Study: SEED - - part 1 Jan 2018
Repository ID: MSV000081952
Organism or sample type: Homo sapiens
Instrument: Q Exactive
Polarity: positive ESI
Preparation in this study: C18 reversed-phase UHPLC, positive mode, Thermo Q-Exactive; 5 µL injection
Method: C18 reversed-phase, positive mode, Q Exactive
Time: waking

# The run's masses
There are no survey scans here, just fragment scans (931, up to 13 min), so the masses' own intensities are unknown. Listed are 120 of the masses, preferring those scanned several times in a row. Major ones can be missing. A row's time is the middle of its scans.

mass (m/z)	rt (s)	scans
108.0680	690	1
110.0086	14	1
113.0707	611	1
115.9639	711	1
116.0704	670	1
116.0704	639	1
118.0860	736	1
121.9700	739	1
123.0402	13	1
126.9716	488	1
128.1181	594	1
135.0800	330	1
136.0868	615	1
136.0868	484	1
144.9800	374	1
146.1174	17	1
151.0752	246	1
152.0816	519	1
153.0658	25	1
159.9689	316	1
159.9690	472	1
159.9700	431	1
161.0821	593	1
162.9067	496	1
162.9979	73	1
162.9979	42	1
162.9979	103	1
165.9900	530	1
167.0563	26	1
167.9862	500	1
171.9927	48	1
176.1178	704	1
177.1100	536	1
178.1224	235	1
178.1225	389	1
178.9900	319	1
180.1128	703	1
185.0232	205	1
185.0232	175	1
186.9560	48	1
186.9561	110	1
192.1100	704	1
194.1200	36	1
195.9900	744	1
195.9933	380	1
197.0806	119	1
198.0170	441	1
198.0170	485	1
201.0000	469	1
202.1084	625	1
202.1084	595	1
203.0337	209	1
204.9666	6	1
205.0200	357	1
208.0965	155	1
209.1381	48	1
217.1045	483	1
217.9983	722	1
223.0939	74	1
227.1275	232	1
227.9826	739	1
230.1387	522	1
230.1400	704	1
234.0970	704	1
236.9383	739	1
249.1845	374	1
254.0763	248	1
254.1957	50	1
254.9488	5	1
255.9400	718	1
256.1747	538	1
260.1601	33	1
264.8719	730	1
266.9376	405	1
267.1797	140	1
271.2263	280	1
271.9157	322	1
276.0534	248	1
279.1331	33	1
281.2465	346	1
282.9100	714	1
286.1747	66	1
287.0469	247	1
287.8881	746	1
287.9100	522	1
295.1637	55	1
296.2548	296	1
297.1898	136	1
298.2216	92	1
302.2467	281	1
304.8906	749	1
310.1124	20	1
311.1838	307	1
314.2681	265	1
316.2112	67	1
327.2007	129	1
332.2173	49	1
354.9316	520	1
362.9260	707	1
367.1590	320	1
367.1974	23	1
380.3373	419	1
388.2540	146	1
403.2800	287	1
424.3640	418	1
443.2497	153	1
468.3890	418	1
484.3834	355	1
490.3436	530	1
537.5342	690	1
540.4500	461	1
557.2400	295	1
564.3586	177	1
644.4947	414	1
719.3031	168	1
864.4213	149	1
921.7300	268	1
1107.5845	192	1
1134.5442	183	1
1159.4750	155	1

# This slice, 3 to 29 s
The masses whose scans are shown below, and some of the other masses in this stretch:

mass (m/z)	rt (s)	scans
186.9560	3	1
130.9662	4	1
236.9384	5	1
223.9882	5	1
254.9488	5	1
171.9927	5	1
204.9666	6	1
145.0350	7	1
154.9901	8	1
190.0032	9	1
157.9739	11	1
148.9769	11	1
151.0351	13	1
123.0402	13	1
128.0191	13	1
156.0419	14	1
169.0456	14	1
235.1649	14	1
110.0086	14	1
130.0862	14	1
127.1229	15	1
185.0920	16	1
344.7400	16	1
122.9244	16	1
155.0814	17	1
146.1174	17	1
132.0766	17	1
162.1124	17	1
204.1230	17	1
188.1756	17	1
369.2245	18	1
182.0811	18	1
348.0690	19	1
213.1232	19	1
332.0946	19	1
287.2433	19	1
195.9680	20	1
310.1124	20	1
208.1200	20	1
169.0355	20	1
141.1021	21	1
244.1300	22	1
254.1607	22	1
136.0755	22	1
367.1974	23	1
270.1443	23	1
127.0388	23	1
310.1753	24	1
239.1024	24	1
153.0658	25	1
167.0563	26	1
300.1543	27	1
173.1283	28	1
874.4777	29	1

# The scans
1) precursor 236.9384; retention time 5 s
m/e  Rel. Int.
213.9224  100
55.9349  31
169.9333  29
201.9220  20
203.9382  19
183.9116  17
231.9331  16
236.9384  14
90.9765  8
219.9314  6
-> Reads as inorganic or metal-containing ion. Confidence 0.80.

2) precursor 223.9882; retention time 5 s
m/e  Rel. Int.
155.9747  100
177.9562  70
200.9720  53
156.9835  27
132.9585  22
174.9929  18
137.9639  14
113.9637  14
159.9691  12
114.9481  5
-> Reads as inorganic or metal-containing ion. Confidence 0.80.

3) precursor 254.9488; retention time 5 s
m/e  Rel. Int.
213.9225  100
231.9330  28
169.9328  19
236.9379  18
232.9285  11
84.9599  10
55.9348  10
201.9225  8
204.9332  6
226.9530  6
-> Reads as inorganic or metal-containing ion. Confidence 0.80.

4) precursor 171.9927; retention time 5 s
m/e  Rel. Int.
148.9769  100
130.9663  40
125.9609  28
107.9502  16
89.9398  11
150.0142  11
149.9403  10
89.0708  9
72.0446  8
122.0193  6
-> Reads as inorganic or metal-containing ion. Confidence 0.80.

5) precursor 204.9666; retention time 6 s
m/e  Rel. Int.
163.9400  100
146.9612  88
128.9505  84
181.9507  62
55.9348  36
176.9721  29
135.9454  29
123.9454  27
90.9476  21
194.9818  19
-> Reads as inorganic or metal-containing ion. Confidence 0.80.

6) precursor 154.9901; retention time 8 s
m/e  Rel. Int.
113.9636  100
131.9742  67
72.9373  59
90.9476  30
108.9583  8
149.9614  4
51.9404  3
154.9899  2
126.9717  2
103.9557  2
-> Reads as inorganic or metal-containing ion. Confidence 0.80.

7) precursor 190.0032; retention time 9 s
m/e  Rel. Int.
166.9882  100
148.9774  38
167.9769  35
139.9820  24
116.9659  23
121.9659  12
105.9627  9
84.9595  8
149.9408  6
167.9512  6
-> Reads as inorganic or metal-containing ion. Confidence 0.80.

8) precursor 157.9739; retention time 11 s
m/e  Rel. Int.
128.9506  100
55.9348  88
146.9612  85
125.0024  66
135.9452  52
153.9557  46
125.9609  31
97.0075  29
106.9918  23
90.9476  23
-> Reads as inorganic or metal-containing ion. Confidence 0.80.

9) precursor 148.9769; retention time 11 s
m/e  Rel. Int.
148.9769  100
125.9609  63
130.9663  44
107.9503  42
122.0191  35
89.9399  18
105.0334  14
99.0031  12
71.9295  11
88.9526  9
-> Reads as inorganic or metal-containing ion. Confidence 0.80.

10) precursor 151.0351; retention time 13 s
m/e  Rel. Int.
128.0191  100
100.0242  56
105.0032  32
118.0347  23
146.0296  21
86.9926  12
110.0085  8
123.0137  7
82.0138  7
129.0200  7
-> Likely magnesium adduct ion: MgC5H7N2O2+. Confidence 0.79.

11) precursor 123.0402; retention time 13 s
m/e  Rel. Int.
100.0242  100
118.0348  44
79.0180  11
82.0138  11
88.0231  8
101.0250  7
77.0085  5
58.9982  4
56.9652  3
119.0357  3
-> Likely magnesium adduct ion: MgC4H7N2O+. Confidence 0.92.

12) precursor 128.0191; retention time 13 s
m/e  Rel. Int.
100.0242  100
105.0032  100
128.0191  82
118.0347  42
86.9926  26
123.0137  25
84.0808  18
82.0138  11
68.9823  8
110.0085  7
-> Likely magnesium adduct ion: MgC3H6NO3+. Confidence 0.73.

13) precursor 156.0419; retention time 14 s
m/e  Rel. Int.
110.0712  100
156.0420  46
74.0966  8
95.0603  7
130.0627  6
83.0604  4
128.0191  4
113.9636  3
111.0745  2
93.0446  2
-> Formula: undetermined. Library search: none.

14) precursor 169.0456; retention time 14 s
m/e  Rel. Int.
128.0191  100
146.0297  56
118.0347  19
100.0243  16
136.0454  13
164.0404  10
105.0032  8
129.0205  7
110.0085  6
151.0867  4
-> Likely magnesium adduct ion: MgC5H9N2O3+. Confidence 0.93.

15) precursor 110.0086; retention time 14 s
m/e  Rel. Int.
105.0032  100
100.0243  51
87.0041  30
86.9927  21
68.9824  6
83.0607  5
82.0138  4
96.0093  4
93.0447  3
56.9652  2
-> Likely magnesium adduct ion: MgC3H4NO2+. Confidence 0.79.

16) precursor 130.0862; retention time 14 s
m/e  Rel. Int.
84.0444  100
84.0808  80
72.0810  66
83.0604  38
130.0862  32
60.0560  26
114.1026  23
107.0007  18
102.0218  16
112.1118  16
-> Neutral losses: CH2O2 to 84.0808, C2H6O to 84.0444. Tentatively Pipecolic acid, O=C(O)C1CCCCN1 (C6H11NO2, [M+H]+). A better scan would help confirm this. Confidence 0.59.
Chance of each structure for C6H11NO2 [M+H]+:
59% Pipecolic acid, O=C(O)C1CCCCN1
41% not listed

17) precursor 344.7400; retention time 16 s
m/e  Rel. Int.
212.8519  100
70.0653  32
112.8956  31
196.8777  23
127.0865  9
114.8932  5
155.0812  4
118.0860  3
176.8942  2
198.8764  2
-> Reads as inorganic or metal-containing ion. Confidence 0.80.

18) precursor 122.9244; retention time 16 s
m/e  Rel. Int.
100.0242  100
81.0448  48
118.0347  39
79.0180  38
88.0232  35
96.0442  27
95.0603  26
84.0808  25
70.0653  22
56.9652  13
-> Formula: undetermined. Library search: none.

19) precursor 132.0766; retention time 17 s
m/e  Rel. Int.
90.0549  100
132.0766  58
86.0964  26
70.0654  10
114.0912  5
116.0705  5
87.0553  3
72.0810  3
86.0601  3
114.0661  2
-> Likely Creatine, CN(CC(=O)O)C(=N)N (C4H9N3O2, [M+H]+). Confidence 0.89.
Chance of each structure for C4H9N3O2 [M+H]+:
89% Creatine, CN(CC(=O)O)C(=N)N
11% not listed

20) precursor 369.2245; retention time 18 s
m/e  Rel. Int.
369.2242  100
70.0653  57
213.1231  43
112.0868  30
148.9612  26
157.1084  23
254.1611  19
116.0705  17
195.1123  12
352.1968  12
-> Fragment formulas: 213.1231 C10H17N2O3+, 157.1084 C6H13N4O+, 112.0868 C5H10N3+, 70.0653 C4H8N+. [M+H]+ of C16H28N6O4; probably H-arg-pro-pro-oh sulfate salt, NC(N)=NCCCC(N)C(=O)N1CCCC1C(=O)N1CCCC1C(=O)O or a near isomer. Confidence 0.74. Likely class: Polypeptides.

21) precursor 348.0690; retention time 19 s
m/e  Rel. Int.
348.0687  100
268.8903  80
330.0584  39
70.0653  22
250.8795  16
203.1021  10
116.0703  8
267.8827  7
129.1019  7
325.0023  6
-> Neutral losses: H2O to 330.0584. By mass alone: 129.1019 C6H13N2O+, 116.0703 C5H10NO2+, 70.0653 C4H8N+. Formula: undetermined. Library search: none.

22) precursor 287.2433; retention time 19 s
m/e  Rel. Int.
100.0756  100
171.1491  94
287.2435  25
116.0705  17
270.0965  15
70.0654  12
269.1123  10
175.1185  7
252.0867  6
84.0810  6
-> Peaks explained: 171.1491 C9H19N2O+, 116.0705 C5H10NO2+, 100.0756 C5H10NO+, 70.0654 C4H8N+. Likely N1,N12-Diacetylspermine, CC(=O)NCCCNCCCCNCCCNC(C)=O (C14H30N4O2, [M+H]+). Confidence 0.70.
Chance of each structure for C14H30N4O2 [M+H]+:
70% N1,N12-Diacetylspermine, CC(=O)NCCCNCCCCNCCCNC(C)=O
30% not listed

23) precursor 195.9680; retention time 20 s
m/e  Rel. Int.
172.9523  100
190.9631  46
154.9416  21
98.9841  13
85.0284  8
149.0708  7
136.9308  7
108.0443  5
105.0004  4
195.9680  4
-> Reads as inorganic or metal-containing ion. A better scan would help confirm this. Confidence 0.78.

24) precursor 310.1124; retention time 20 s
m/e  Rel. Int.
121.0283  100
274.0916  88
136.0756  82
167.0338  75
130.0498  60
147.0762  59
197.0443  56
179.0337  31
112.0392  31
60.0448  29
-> Neutral losses: 2 H2O to 274.0916, C6H12O6 to 130.0498. Fragment formulas: 274.0916 C11H16NO7+, 121.0283 C7H5O2+. Tentatively N-acetylneuraminate, CC(=O)NC1C(O)CC(O)(C(=O)O)OC1C(O)C(O)CO (C11H19NO9, [M+H]+). Confidence 0.66.
Chance of each structure for C11H19NO9 [M+H]+:
66% N-acetylneuraminate, CC(=O)NC1C(O)CC(O)(C(=O)O)OC1C(O)C(O)CO
6% Aceneuramic acid, CC(=O)NC(C(O)CC(=O)C(=O)O)C(O)C(O)C(O)CO
28% not listed

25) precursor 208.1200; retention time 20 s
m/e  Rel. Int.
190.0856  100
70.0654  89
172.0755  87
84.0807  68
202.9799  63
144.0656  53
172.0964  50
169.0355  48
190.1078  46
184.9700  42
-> By mass alone: 84.0807 C5H10N+, 70.0654 C4H8N+. Formula: undetermined. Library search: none.

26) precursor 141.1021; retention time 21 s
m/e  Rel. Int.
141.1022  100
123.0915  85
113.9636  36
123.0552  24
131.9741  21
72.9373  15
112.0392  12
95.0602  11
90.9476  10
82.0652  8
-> Neutral losses: H2O to 123.0915, C2H6O to 95.0602. Peaks explained: 123.0915 C7H11N2+, 95.0602 C5H7N2+, 82.0652 C5H8N+. Composition C7H13N2O+; not identified further.

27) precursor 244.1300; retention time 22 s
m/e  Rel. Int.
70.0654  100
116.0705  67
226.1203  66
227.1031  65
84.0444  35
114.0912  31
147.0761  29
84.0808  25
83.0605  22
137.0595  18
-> Neutral losses: NH3 to 227.1031, H2O to 226.1203. Assigned ions: 227.1031 C10H15N2O4+, 116.0705 C5H10NO2+, 84.0444 C4H6NO+, 70.0654 C4H8N+. Tentatively glutaminylproline, NC(=O)CCC(N)C(=O)N1CCCC1C(=O)O or a related isomer (C10H17N3O4, [M+H]+). Confidence 0.64.

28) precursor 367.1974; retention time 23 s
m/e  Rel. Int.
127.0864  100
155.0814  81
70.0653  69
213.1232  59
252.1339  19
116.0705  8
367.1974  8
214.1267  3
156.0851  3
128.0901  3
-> Assigned ions: 252.1339 C12H18N3O3+, 213.1232 C10H17N2O3+, 155.0814 C7H11N2O2+, 127.0864 C6H11N2O+, 116.0705 C5H10NO2+, 70.0653 C4H8N+. Tentatively NCC(=O)N1CCCC1C(=O)N1CCCC1C(=O)N1CCCC1C(=O)O or a related isomer (C17H26N4O5, [M+H]+). Confidence 0.65. Likely class: Polypeptides.

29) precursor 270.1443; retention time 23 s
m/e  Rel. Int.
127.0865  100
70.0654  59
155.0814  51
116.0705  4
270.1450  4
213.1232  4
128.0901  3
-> Peaks explained: 155.0814 C7H11N2O2+, 127.0865 C6H11N2O+, 116.0705 C5H10NO2+, 70.0654 C4H8N+. [M+H]+ of C12H19N3O4; probably Gly-Pro-Pro, NCC(=O)N1CCCC1C(=O)N1CCCC1C(=O)O or a near isomer. Confidence 0.81.

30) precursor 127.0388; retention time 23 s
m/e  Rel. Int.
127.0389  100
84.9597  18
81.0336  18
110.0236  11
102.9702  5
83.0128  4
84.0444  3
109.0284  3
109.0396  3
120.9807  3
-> Neutral losses: H2O to 109.0284, CH2O2 to 81.0336. By mass alone: 109.0284 C6H5O2+, 83.0128 C4H3O2+, 81.0336 C5H5O+. Formula: undetermined. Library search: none.

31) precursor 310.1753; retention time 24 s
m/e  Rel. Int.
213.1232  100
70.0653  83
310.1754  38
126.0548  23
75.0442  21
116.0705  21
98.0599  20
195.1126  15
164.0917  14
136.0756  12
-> Peaks explained: 213.1232 C10H17N2O3+, 126.0548 C6H8NO2+, 75.0442 C3H7O2+, 70.0653 C4H8N+. [M+H]+ of C15H23N3O4; probably Pro-Pro-Pro, O=C(O)C1CCCN1C(=O)C1CCCN1C(=O)C1CCCN1 or a near isomer. Confidence 0.74.

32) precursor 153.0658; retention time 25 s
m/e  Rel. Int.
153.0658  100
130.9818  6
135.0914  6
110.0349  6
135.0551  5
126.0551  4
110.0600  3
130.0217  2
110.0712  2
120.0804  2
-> Neutral losses: H2O to 135.0551, HCN to 126.0551, HNCO to 110.0600. Fragments: 135.0551 C7H7N2O+, 126.0551 C6H8NO2+, 110.0600 C6H8NO+. C7H9N2O2+; most likely C7H8N2O2 as [M+H]+. No structure assigned.

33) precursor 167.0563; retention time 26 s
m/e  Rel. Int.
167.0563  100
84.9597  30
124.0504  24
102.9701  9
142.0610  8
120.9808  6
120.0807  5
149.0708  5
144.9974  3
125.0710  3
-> Neutral losses: HNCO to 124.0504. C6H7N4O2+; most likely C6H6N4O2 as [M+H]+. No structure assigned.

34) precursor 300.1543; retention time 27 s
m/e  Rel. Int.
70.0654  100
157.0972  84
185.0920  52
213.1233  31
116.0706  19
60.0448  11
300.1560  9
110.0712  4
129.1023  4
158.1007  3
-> Assigned ions: 213.1233 C10H17N2O3+, 185.0920 C8H13N2O3+, 157.0972 C7H13N2O2+, 70.0654 C4H8N+. [M+H]+ of C13H21N3O5; probably Ser-Pro-Pro, NC(CO)C(=O)N1CCCC1C(=O)N1CCCC1C(=O)O or a near isomer. Confidence 0.76.

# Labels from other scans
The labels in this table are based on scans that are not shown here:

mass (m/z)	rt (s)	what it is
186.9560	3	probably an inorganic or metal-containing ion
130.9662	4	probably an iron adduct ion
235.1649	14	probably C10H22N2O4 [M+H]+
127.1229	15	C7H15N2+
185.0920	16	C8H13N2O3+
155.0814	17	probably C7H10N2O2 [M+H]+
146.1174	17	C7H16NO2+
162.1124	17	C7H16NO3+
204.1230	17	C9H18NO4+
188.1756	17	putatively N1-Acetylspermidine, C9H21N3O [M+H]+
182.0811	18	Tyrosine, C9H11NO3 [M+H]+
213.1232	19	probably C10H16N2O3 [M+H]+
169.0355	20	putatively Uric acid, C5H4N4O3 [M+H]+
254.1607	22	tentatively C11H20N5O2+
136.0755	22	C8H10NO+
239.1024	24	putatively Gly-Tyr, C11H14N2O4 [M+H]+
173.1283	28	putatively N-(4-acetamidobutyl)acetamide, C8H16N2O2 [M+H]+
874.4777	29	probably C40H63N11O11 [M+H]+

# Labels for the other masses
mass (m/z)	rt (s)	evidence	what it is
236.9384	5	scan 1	probably an inorganic or metal-containing ion
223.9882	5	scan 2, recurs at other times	probably an inorganic or metal-containing ion (perhaps background, or a peak's tail)
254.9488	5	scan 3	probably an inorganic or metal-containing ion
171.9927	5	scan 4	probably an inorganic or metal-containing ion
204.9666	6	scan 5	probably an inorganic or metal-containing ion
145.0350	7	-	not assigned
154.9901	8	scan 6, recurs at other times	probably an inorganic or metal-containing ion (perhaps background, or a peak's tail)
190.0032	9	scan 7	probably an inorganic or metal-containing ion
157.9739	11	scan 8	probably an inorganic or metal-containing ion
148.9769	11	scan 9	probably an inorganic or metal-containing ion
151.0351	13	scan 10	probably a magnesium adduct ion
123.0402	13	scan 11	probably a magnesium adduct ion
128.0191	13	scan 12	probably a magnesium adduct ion
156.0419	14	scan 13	not assigned
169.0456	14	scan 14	probably a magnesium adduct ion
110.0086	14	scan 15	probably a magnesium adduct ion
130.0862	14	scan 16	tentatively Pipecolic acid, C6H11NO2 [M+H]+
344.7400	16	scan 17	probably an inorganic or metal-containing ion
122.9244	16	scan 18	not assigned
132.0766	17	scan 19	likely Creatine, C4H9N3O2 [M+H]+
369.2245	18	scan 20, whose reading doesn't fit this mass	not assigned
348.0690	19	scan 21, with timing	probably [M+K]+ of the molecule that gives 310.1124 (tentatively N-acetylneuraminate)
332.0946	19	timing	probably [M+Na]+ of the molecule that gives 310.1124 (tentatively N-acetylneuraminate)
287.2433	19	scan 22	likely N1,N12-Diacetylspermine, C14H30N4O2 [M+H]+
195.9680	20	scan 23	probably an inorganic or metal-containing ion
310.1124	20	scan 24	tentatively N-acetylneuraminate, C11H19NO9 [M+H]+
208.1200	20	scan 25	not assigned
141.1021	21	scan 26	probably C7H13N2O+
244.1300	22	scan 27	tentatively glutaminylproline or an isomer, C10H17N3O4 [M+H]+
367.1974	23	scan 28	tentatively NCC(=O)N1CCCC1C(=O)N1CCCC1C(=O)N1CCCC1C(=O)O or an isomer, C17H26N4O5 [M+H]+
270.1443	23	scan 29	likely Gly-Pro-Pro or an isomer, C12H19N3O4 [M+H]+
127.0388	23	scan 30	not assigned
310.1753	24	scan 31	likely Pro-Pro-Pro or an isomer, C15H23N3O4 [M+H]+
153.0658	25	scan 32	probably C7H8N2O2 [M+H]+
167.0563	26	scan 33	probably C6H6N4O2 [M+H]+
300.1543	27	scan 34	likely Ser-Pro-Pro or an isomer, C13H21N3O5 [M+H]+

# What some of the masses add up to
- At 20 s, 3 masses probably come from one molecule, tentatively N-acetylneuraminate (C11H19NO9): 310.1124 [M+H]+, 332.0946 [M+Na]+ and 348.0690 [M+K]+.